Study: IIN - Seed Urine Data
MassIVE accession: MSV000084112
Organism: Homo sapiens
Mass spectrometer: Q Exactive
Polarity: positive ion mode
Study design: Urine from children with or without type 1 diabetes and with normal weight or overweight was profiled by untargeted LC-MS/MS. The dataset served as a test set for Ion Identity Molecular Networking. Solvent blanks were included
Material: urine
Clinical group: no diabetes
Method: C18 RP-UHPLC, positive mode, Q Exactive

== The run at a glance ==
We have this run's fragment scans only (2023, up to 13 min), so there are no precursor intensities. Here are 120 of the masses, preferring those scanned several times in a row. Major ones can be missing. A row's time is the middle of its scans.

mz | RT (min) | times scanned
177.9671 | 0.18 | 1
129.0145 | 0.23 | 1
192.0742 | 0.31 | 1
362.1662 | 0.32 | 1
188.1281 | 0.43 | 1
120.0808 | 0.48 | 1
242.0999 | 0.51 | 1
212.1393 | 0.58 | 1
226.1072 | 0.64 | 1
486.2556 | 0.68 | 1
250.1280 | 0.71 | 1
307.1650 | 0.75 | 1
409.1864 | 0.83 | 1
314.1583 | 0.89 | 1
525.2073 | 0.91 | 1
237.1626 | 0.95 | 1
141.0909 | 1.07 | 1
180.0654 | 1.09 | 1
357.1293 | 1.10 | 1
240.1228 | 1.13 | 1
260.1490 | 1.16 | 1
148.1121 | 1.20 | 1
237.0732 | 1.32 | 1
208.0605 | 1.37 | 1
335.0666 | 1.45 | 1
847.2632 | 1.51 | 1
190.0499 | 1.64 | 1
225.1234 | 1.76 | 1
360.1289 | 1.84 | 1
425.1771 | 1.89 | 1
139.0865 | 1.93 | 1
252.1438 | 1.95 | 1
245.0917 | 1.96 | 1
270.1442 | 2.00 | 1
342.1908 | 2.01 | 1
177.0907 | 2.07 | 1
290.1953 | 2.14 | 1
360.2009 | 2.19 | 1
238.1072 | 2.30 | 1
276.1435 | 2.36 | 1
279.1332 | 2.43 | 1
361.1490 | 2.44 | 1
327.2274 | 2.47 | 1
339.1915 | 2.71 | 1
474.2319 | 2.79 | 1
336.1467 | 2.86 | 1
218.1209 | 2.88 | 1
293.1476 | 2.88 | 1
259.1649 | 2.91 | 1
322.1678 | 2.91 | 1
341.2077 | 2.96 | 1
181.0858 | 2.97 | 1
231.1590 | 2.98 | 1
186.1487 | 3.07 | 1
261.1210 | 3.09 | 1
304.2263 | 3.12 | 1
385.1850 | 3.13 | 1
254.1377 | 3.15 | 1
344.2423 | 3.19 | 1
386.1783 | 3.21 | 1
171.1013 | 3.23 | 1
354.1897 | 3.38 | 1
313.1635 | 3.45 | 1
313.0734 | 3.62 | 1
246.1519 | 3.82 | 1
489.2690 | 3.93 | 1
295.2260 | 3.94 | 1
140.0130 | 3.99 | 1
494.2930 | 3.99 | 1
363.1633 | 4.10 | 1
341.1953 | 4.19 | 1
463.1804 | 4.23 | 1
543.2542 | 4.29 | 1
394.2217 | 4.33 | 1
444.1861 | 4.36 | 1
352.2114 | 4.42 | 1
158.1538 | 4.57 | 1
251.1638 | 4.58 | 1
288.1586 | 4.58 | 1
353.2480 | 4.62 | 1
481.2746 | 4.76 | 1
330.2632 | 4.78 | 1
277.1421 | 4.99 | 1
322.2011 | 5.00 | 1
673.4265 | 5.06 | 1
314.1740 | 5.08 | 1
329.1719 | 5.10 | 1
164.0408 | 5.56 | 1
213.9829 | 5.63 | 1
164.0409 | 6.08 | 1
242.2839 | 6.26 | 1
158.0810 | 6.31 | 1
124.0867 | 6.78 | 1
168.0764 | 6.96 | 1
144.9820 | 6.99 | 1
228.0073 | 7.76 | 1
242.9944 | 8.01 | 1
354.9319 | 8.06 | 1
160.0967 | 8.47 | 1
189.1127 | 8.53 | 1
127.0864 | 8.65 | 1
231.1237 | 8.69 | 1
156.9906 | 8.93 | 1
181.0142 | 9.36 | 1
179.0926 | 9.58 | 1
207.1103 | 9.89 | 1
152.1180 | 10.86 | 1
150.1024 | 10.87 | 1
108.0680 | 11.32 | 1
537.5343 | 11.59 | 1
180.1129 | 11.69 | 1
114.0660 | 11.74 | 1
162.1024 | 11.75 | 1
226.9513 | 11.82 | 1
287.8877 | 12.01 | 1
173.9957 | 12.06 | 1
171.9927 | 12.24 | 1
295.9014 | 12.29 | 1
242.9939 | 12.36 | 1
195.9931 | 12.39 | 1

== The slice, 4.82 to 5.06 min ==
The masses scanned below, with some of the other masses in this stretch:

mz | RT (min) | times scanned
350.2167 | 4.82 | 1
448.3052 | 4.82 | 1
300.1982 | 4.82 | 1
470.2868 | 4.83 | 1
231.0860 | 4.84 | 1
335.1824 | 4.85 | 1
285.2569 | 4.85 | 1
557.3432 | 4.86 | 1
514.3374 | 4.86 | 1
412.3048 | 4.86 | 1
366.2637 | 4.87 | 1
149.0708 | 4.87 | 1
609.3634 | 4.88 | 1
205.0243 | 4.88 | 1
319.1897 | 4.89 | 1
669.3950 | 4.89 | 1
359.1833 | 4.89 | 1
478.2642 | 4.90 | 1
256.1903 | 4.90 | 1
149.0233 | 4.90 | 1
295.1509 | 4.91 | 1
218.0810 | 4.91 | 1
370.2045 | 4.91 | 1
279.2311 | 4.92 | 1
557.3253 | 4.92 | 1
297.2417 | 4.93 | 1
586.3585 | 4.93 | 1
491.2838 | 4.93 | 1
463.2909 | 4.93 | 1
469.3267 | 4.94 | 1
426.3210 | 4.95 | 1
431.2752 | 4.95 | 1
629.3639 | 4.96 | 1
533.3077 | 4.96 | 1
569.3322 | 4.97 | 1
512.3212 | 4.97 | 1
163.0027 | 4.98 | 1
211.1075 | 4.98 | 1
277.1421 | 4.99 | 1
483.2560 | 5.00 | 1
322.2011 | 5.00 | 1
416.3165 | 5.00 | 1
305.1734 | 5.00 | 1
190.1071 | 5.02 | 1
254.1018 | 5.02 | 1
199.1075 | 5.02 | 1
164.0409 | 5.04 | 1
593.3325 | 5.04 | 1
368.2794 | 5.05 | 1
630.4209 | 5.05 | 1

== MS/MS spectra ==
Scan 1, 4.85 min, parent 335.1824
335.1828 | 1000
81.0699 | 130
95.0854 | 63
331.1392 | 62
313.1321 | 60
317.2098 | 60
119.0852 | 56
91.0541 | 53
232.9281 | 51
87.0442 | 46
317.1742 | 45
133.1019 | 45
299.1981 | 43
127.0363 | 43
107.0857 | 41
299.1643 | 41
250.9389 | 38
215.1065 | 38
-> Best ion formula, uncertain: C17H28NaO5+. Confidence 0.59.
Peaks: 81.0699: C6H9+; 87.0442: C4H7O2+; 91.0541: C7H7+; 95.0854: C7H11+; 107.0857: C8H11+; 119.0852: C9H11+; 127.0363: C4H8NaO3+; 133.1019: C10H13+; 215.1065: C14H15O2+; 335.1828: C17H28NaO5+ precursor

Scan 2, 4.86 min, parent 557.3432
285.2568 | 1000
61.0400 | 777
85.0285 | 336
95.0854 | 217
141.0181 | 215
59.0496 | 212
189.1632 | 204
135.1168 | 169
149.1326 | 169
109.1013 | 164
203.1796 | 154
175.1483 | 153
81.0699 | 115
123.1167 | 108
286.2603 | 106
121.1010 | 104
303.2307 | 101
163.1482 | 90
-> Fragments with one fitting formula: 163.1482 C12H19+, 149.1326 C11H17+, 135.1168 C10H15+, 123.1167 C9H15+, 121.1010 C9H13+, 109.1013 C8H13+, 95.0854 C7H11+, 85.0285 C4H5O2+, 81.0699 C6H9+, 59.0496 C3H7O+. Ranked ion formulas (unconfirmed): C28H49N2O9+ 0.35.

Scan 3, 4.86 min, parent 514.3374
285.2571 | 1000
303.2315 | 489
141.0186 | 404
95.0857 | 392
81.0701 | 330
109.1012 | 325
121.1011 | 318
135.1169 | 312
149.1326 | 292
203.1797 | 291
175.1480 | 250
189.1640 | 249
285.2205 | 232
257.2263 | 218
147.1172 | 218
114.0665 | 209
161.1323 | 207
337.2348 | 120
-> Tentatively Pregnanediol glucuronide, CC(O)C1CCC2C3CCC4CC(OC5OC(C(=O)O)C(O)C(O)C5O)CCC4(C)C3CCC12C or a related isomer (C27H44O8, [M+NH4]+). Confidence 0.54.
Peaks: 81.0701: C6H9+; 95.0857: C7H11+; 109.1012: C8H13+; 121.1011: C9H13+; 135.1169: C10H15+; 141.0186: C6H5O4+; 147.1172: C11H15+; 149.1326: C11H17+; 161.1323: C12H17+; 175.1480: C13H19+; 189.1640: C14H21+; 203.1797: C15H23+; 257.2263: C19H29+; 285.2571: C21H33+; 303.2315: C20H31O2+

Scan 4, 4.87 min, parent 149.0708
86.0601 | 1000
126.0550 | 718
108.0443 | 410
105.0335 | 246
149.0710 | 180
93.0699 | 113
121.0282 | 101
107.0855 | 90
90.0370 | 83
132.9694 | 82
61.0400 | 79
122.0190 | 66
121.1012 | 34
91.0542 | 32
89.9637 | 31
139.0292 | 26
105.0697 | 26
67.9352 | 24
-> Best ion formula, uncertain: C8H9N2O+.

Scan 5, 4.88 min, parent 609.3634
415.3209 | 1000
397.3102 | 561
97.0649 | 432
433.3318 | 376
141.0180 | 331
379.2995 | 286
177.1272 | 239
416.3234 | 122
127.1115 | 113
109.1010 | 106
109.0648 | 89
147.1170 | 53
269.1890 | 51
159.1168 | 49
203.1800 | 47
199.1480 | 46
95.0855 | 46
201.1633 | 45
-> Likely formula C33H52O10 ([M+H]+, ion C33H53O10+). Confidence 0.87. Class: Steroids and steroid derivatives.
Peaks: 95.0855: C7H11+; 97.0649: C6H9O+; 109.0648: C7H9O+; 109.1010: C8H13+; 127.1115: C8H15O+; 141.0180: C6H5O4+; 147.1170: C11H15+; 159.1168: C12H15+; 177.1272: C12H17O+; 199.1480: C15H19+; 201.1633: C15H21+; 203.1800: C15H23+; 269.1890: C19H25O+; 379.2995: C27H39O+; 397.3102: C27H41O2+; 415.3209: C27H43O3+; 433.3318: C27H45O4+

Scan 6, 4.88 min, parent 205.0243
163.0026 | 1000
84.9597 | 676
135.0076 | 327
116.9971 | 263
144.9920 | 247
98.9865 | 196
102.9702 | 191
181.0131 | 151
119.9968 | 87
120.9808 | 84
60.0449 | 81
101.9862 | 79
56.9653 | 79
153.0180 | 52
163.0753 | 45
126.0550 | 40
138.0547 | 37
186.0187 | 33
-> Likely calcium adduct ion: CaC3H9N4O4+. Confidence 0.82.

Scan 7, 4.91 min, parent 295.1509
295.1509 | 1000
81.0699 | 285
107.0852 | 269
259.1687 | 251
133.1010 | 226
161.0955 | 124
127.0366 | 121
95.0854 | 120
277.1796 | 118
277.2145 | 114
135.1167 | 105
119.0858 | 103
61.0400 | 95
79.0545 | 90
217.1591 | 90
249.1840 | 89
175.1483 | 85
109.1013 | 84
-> Fragments with one fitting formula: 135.1167 C10H15+, 133.1010 C10H13+, 119.0858 C9H11+, 109.1013 C8H13+, 107.0852 C8H11+, 95.0854 C7H11+, 81.0699 C6H9+, 79.0545 C6H7+.

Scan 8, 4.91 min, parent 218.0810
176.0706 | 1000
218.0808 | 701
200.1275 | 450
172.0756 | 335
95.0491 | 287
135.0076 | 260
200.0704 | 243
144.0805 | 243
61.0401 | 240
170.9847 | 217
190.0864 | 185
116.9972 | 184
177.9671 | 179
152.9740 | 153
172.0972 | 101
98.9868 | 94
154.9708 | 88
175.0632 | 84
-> Best ion formula, uncertain: C12H12NO3+. This spectrum alone may not be enough to confirm it. Confidence 0.82.
Peaks: 95.0491: C6H7O+; 144.0805: C10H10N+ loss of C2H2O3; 172.0756: C11H10NO+ loss of CH2O2; 176.0706: C10H10NO2+ loss of C2H2O; 190.0864: C11H12NO2+ loss of CO; 200.0704: C12H10NO2+ loss of H2O; 218.0808: C12H12NO3+ precursor

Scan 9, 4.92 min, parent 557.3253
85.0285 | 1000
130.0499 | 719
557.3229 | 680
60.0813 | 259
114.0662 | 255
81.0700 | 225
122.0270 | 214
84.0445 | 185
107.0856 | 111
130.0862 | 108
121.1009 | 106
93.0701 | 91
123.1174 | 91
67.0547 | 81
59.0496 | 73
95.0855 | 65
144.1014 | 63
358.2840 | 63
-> Fragments with one fitting formula: 130.0862 C6H12NO2+, 130.0499 C5H8NO3+, 123.1174 C9H15+, 121.1009 C9H13+, 114.0662 C4H8N3O+, 107.0856 C8H11+, 95.0855 C7H11+, 93.0701 C7H9+, 85.0285 C4H5O2+, 84.0445 C4H6NO+, 81.0700 C6H9+, 67.0547 C5H7+, 60.0813 C3H10N+, 59.0496 C3H7O+. Commonly read as 85.0285 (the acylcarnitine marker), 84.0445 (glutamate or glutamine fragment), though other structures fit.

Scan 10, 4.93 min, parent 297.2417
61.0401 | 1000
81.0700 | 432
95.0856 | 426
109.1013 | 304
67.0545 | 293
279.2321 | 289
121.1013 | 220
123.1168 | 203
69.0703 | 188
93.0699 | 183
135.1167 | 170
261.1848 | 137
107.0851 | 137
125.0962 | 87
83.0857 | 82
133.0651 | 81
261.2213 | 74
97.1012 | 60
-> Best ion formula, uncertain: C18H33O3+. Confidence 0.90.
Peaks: 67.0545: C5H7+; 69.0703: C5H9+; 81.0700: C6H9+; 83.0857: C6H11+; 93.0699: C7H9+; 95.0856: C7H11+; 97.1012: C7H13+; 107.0851: C8H11+; 109.1013: C8H13+; 121.1013: C9H13+; 123.1168: C9H15+; 125.0962: C8H13O+; 133.0651: C9H9O+; 135.1167: C10H15+; 261.2213: C18H29O+ loss of 2 H2O; 279.2321: C18H31O2+ loss of H2O

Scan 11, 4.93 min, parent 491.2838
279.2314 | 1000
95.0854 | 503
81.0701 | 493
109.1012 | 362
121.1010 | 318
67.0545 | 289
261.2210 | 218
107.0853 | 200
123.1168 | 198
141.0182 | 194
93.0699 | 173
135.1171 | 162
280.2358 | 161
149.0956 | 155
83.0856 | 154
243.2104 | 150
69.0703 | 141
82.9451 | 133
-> Likely formula C24H42O10 ([M+H]+, ion C24H43O10+). Confidence 0.86.
Structure candidates for C24H42O10 [M+H]+, most likely first: 9-Hydroxy-10-O-glucuronoside-12Z-octadecenoate, CCCCCC=CCC(OC1OC(C(=O)O)C(O)C(O)C1O)C(O)CCCCCCCC(=O)O, p=10%; 12-Hydroxy-13-O-glucuronoside-octadec-9Z-enoate, CCCCCC(O)C(CC=CCCCCCCCC(=O)O)OC1OC(C(=O)O)C(O)C(O)C1O, p=8%; 12-O-Glucuronoside-13-hydroxyoctadec-9Z-enoate, CCCCCC(OC1OC(C(=O)O)C(O)C(O)C1O)C(O)CC=CCCCCCCCC(=O)O, p=8%; something else, p=74%
Peaks: 67.0545: C5H7+; 69.0703: C5H9+; 81.0701: C6H9+; 83.0856: C6H11+; 93.0699: C7H9+; 95.0854: C7H11+; 107.0853: C8H11+; 109.1012: C8H13+; 121.1010: C9H13+; 123.1168: C9H15+; 135.1171: C10H15+; 141.0182: C6H5O4+; 149.0956: C10H13O+; 243.2104: C18H27+; 261.2210: C18H29O+; 279.2314: C18H31O2+

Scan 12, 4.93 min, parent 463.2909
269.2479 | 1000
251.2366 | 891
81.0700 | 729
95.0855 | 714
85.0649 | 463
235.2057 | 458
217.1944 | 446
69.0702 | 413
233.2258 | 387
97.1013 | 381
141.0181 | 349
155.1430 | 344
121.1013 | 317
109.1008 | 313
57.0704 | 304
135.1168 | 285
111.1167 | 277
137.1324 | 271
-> Fragments with one fitting formula: 155.1430 C10H19O+, 137.1324 C10H17+, 135.1168 C10H15+, 121.1013 C9H13+, 111.1167 C8H15+, 109.1008 C8H13+, 97.1013 C7H13+, 95.0855 C7H11+, 85.0649 C5H9O+, 81.0700 C6H9+, 69.0702 C5H9+, 57.0704 C4H9+. Ranked ion formulas (unconfirmed): C23H43O9+ 0.49.

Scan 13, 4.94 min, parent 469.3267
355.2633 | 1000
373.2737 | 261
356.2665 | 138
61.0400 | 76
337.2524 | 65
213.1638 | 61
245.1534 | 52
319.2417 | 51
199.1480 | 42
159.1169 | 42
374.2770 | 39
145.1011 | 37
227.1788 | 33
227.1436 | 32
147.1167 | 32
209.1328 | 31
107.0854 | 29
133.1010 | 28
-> Likely formula C25H41NO6 ([M+NH4]+, ion C25H45N2O6+). Confidence 0.85.
Structure candidates for C25H41NO6 [M+NH4]+, most likely first: CC(CCC(=O)O)C1CCC2C3C(O)CC4CC(OC(N)=O)CCC4(C)C3CC(O)C12C (in silico), p=22%; something else, p=78%
Peaks: 159.1169: C12H15+; 199.1480: C15H19+; 213.1638: C16H21+; 245.1534: C16H21O2+; 319.2417: C24H31+; 337.2524: C24H33O+; 355.2633: C24H35O2+; 373.2737: C24H37O3+

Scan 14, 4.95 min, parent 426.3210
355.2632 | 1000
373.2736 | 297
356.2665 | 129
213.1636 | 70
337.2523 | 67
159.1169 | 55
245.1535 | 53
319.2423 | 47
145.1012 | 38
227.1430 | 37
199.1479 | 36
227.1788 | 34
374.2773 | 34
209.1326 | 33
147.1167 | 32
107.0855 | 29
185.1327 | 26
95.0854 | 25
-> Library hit: cholic acid; C24H40O5; [M+NH4]+; CC(CCC(=O)O)C1CCC2C3C(O)CC4CC(O)CCC4(C)C3CC(O)C12C.
Peaks: 95.0854: C7H11+; 107.0855: C8H11+; 145.1012: C11H13+; 147.1167: C11H15+; 159.1169: C12H15+; 185.1327: C14H17+; 199.1479: C15H19+; 209.1326: C16H17+; 213.1636: C16H21+; 227.1430: C16H19O+; 227.1788: C17H23+; 337.2523: C24H33O+; 355.2632: C24H35O2+; 373.2736: C24H37O3+ loss of 2 H2O + NH3

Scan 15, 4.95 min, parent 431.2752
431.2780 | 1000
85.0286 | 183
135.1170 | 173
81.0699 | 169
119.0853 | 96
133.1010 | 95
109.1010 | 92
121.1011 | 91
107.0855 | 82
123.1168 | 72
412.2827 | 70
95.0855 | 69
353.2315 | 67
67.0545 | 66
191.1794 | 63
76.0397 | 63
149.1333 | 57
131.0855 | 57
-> Elutes with scan 14, and the two masses fit one molecule, C24H40O5, as [M+NH4]+ there and [M+Na]+ here. That would make the ion C24H40NaO5+.
Peaks: 67.0545: C5H7+; 81.0699: C6H9+; 85.0286: C4H5O2+; 95.0855: C7H11+; 107.0855: C8H11+; 109.1010: C8H13+; 119.0853: C9H11+; 121.1011: C9H13+; 123.1168: C9H15+; 131.0855: C10H11+; 133.1010: C10H13+; 135.1170: C10H15+; 149.1333: C11H17+; 191.1794: C14H23+; 431.2780: C24H40NaO5+ precursor

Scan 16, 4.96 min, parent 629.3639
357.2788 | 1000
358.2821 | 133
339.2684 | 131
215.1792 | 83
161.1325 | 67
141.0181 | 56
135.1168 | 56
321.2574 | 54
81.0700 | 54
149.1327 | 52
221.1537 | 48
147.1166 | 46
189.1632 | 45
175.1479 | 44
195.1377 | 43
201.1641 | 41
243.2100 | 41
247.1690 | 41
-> Fragments with one fitting formula: 161.1325 C12H17+, 149.1327 C11H17+, 135.1168 C10H15+, 81.0700 C6H9+. Ranked ion formulas (unconfirmed): C31H53N2O11+ 0.18.

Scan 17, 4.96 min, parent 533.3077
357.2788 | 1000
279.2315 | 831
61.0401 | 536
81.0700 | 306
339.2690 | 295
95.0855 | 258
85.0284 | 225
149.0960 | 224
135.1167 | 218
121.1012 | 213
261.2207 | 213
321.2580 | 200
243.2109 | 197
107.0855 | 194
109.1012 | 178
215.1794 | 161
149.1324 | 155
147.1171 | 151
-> Fragments with one fitting formula: 149.1324 C11H17+, 149.0960 C10H13O+, 147.1171 C11H15+, 135.1167 C10H15+, 121.1012 C9H13+, 109.1012 C8H13+, 107.0855 C8H11+, 95.0855 C7H11+, 85.0284 C4H5O2+, 81.0700 C6H9+. Ranked ion formulas (unconfirmed): C25H45N2O10+ 0.33.

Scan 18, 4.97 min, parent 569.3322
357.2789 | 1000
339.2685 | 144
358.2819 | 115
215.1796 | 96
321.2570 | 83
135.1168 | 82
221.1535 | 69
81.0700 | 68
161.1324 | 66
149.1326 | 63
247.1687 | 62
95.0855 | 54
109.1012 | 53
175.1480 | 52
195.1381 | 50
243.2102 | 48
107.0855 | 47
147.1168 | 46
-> Likely CC(CCC(=O)O)C1CCC2C3C(O)CC4CC(OC5OC(C(=O)O)C(O)C(O)C5O)CCC4(C)C3CCC12C or a close isomer (C30H48O10, [M+H]+). Confidence 0.86. Class: Steroids and steroid derivatives.
Peaks: 81.0700: C6H9+; 95.0855: C7H11+; 107.0855: C8H11+; 109.1012: C8H13+; 135.1168: C10H15+; 147.1168: C11H15+; 149.1326: C11H17+; 161.1324: C12H17+; 175.1480: C13H19+; 195.1381: C12H19O2+; 215.1796: C16H23+; 221.1535: C14H21O2+; 243.2102: C18H27+; 247.1687: C16H23O2+; 339.2685: C24H35O+; 357.2789: C24H37O2+

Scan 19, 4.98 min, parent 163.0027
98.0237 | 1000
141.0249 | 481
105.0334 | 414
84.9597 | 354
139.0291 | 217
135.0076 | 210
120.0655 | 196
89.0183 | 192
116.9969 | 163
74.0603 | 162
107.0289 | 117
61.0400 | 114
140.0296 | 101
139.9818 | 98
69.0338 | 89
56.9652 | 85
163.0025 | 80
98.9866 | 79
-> Precursor loses CO to 135.0076, CH2O2 to 116.9969. Fragments with one fitting formula: 98.0237 C4H4NO2+.

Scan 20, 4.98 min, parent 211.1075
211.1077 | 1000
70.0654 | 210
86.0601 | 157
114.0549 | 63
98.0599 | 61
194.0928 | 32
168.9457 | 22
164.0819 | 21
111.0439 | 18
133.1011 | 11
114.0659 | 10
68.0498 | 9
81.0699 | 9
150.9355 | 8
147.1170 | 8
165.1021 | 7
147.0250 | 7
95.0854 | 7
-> Tentatively Cyclic-Pro-hyp, O=C1C2CC(O)CN2C(=O)C2CCCN12 or a related isomer (C10H14N2O3, [M+H]+). Confidence 0.61. Class: Carboxylic acids and derivatives.
Peaks: 68.0498: C4H6N+; 70.0654: C4H8N+; 81.0699: C6H9+; 86.0601: C4H8NO+; 98.0599: C5H8NO+; 111.0439: C6H7O2+; 114.0549: C5H8NO2+ loss of C5H7NO; 211.1077: C10H15N2O3+ precursor

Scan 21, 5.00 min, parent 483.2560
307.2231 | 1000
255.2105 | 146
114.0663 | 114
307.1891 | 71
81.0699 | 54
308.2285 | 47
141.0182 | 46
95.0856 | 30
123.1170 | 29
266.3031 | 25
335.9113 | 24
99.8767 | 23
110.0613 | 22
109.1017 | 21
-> Likely formula C23H40O9 ([M+Na]+, ion C23H40NaO9+). This ion alone may not settle the call. Confidence 0.89.
Peaks: 81.0699: C6H9+; 141.0182: C6H5O4+; 255.2105: C19H27+; 307.2231: C17H32NaO3+

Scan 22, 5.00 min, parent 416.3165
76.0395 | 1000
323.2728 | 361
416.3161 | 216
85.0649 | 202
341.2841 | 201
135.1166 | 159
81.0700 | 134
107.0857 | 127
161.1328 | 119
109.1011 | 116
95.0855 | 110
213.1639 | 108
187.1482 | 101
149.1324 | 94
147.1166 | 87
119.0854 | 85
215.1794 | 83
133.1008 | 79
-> The ion is C26H42NO3+. Confidence 1.00. Class: Steroids and steroid derivatives.
Peaks: 76.0395: C2H6NO2+; 81.0700: C6H9+; 85.0649: C5H9O+; 95.0855: C7H11+; 107.0857: C8H11+; 109.1011: C8H13+; 119.0854: C9H11+; 133.1008: C10H13+; 135.1166: C10H15+; 147.1166: C11H15+; 149.1324: C11H17+; 161.1328: C12H17+; 187.1482: C14H19+; 213.1639: C16H21+; 215.1794: C16H23+; 323.2728: C24H35+ loss of C2H7NO3; 341.2841: C24H37O+ loss of C2H5NO2; 416.3161: C26H42NO3+ precursor

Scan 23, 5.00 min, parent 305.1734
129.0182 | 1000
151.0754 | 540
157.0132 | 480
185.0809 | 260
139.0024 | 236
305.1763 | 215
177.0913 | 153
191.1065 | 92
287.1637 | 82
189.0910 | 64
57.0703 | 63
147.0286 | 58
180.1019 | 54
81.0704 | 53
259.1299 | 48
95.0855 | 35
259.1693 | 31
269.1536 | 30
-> Best ion formula, uncertain: C18H25O4+. A better scan would help confirm this. Confidence 0.84.
Peaks: 57.0703: C4H9+; 81.0704: C6H9+; 129.0182: C5H5O4+; 151.0754: C9H11O2+; 177.0913: C11H13O2+; 185.0809: C9H13O4+; 189.0910: C12H13O2+; 191.1065: C12H15O2+; 287.1637: C18H23O3+ loss of H2O; 305.1763: C18H25O4+ precursor

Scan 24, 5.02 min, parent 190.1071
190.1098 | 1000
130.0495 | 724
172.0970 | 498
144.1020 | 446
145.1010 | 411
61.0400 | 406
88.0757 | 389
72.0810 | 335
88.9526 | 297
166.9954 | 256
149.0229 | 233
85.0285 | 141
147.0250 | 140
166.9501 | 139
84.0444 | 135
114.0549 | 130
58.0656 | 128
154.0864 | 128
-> Precursor loses H2O to 172.0970, 2 H2O to 154.0864, CH2O2 to 144.1020, C5H8O4 to 58.0656. Fragments with one fitting formula: 172.0970 C8H14NO3+, 144.1020 C7H14NO2+, 130.0495 C5H8NO3+, 114.0549 C5H8NO2+, 88.0757 C4H10NO+, 85.0285 C4H5O2+, 84.0444 C4H6NO+, 72.0810 C4H10N+, 58.0656 C3H8N+. Commonly read as 84.0444 (glutamate or glutamine fragment), though other structures fit.

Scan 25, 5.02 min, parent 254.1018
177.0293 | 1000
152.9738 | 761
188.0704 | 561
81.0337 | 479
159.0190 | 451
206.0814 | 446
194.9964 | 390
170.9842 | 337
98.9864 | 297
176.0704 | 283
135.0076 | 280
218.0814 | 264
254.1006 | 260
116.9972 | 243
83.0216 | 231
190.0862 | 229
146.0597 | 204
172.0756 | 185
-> Likely calcium adduct ion: CaC6H20N3O5+. Confidence 0.61.

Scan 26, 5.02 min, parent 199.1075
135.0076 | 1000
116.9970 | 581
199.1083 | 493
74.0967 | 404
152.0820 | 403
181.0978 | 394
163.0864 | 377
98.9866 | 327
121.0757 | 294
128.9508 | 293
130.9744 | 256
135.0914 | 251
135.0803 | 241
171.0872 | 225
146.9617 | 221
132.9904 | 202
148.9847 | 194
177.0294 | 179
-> Best ion formula, uncertain: C9H15N2O3+. A better scan would help confirm this. Much of the strong signal is not assigned to this ion.

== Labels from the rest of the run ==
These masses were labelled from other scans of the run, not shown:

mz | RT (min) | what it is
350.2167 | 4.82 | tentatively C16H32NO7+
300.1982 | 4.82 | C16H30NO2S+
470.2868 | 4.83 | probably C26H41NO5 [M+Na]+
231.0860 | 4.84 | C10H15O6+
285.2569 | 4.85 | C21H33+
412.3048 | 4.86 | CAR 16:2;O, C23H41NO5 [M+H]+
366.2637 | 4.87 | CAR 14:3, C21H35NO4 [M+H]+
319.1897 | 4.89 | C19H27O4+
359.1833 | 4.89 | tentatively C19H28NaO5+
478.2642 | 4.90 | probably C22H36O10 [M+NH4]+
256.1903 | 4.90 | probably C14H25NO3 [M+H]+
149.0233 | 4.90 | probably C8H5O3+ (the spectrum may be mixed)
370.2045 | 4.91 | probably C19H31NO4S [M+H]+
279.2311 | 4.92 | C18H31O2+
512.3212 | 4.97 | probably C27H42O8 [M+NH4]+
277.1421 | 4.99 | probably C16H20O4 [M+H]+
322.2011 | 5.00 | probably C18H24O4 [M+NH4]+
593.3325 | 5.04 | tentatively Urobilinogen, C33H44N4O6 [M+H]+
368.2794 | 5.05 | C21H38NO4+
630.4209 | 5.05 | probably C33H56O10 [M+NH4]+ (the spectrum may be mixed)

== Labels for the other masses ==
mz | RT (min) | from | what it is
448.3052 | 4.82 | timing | probably [M+H]+ of the molecule that gives 470.2868 (C26H41NO5)
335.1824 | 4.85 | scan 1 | tentatively C17H28NaO5+
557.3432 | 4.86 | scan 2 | unknown
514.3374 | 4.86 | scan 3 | tentatively Pregnanediol glucuronide or an isomer, C27H44O8 [M+NH4]+
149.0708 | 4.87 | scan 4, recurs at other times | tentatively C8H9N2O+ (perhaps background, or a peak's tail)
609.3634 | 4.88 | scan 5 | probably C33H52O10 [M+H]+
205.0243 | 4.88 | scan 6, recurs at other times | probably a calcium adduct ion (perhaps background, or a peak's tail)
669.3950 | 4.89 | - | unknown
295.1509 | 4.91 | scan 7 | unknown
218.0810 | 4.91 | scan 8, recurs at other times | tentatively C12H12NO3+ (perhaps background, or a peak's tail)
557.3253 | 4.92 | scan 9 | unknown
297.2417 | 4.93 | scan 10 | tentatively C18H33O3+
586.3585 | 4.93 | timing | probably [M+NH4]+ of the molecule that gives 569.3322 (C30H48O10)
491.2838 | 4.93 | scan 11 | probably C24H42O10 [M+H]+
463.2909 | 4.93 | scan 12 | unknown
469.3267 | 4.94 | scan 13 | probably C25H41NO6 [M+NH4]+
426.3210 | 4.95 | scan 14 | putatively cholic acid, C24H40O5 [M+NH4]+
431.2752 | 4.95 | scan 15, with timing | probably [M+Na]+ of the molecule that gives 426.3210 (putatively cholic acid)
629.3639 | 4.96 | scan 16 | unknown
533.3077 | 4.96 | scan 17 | unknown
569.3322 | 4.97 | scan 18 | likely CC(CCC(=O)O)C1CCC2C3C(O)CC4CC(OC5OC(C(=O)O)C(O)C(O)C5O)CCC4(C)C3CCC12C or an isomer, C30H48O10 [M+H]+
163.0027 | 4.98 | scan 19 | unknown
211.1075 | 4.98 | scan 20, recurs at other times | tentatively Cyclic-Pro-hyp or an isomer, C10H14N2O3 [M+H]+ (perhaps background, or a peak's tail)
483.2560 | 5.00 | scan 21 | probably C23H40O9 [M+Na]+
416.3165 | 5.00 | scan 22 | C26H42NO3+
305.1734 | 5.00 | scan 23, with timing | probably [M+H]+ of the molecule that gives 322.2011 (C18H24O4)
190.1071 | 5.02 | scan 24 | unknown
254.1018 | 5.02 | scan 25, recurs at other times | probably a calcium adduct ion (perhaps background, or a peak's tail)
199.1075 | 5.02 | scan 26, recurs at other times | tentatively C9H15N2O3+ (the spectrum may be mixed) (perhaps background, or a peak's tail)
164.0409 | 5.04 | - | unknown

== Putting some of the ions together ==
- At 4.83 min, 2 masses probably come from one molecule, C26H41NO5: 470.2868 [M+Na]+ and 448.3052 [M+H]+.
- At 4.95 min, 2 masses probably come from one molecule, putatively cholic acid (C24H40O5): 426.3210 [M+NH4]+ and 431.2752 [M+Na]+.
- At 4.97 min, 2 masses probably come from one molecule, likely CC(CCC(=O)O)C1CCC2C3C(O)CC4CC(OC5OC(C(=O)O)C(O)C(O)C5O)CCC4(C)C3CCC12C or an isomer (C30H48O10): 569.3322 [M+H]+ and 586.3585 [M+NH4]+.
- At 5.00 min, 2 masses probably come from one molecule, C18H24O4: 322.2011 [M+NH4]+ and 305.1734 [M+H]+.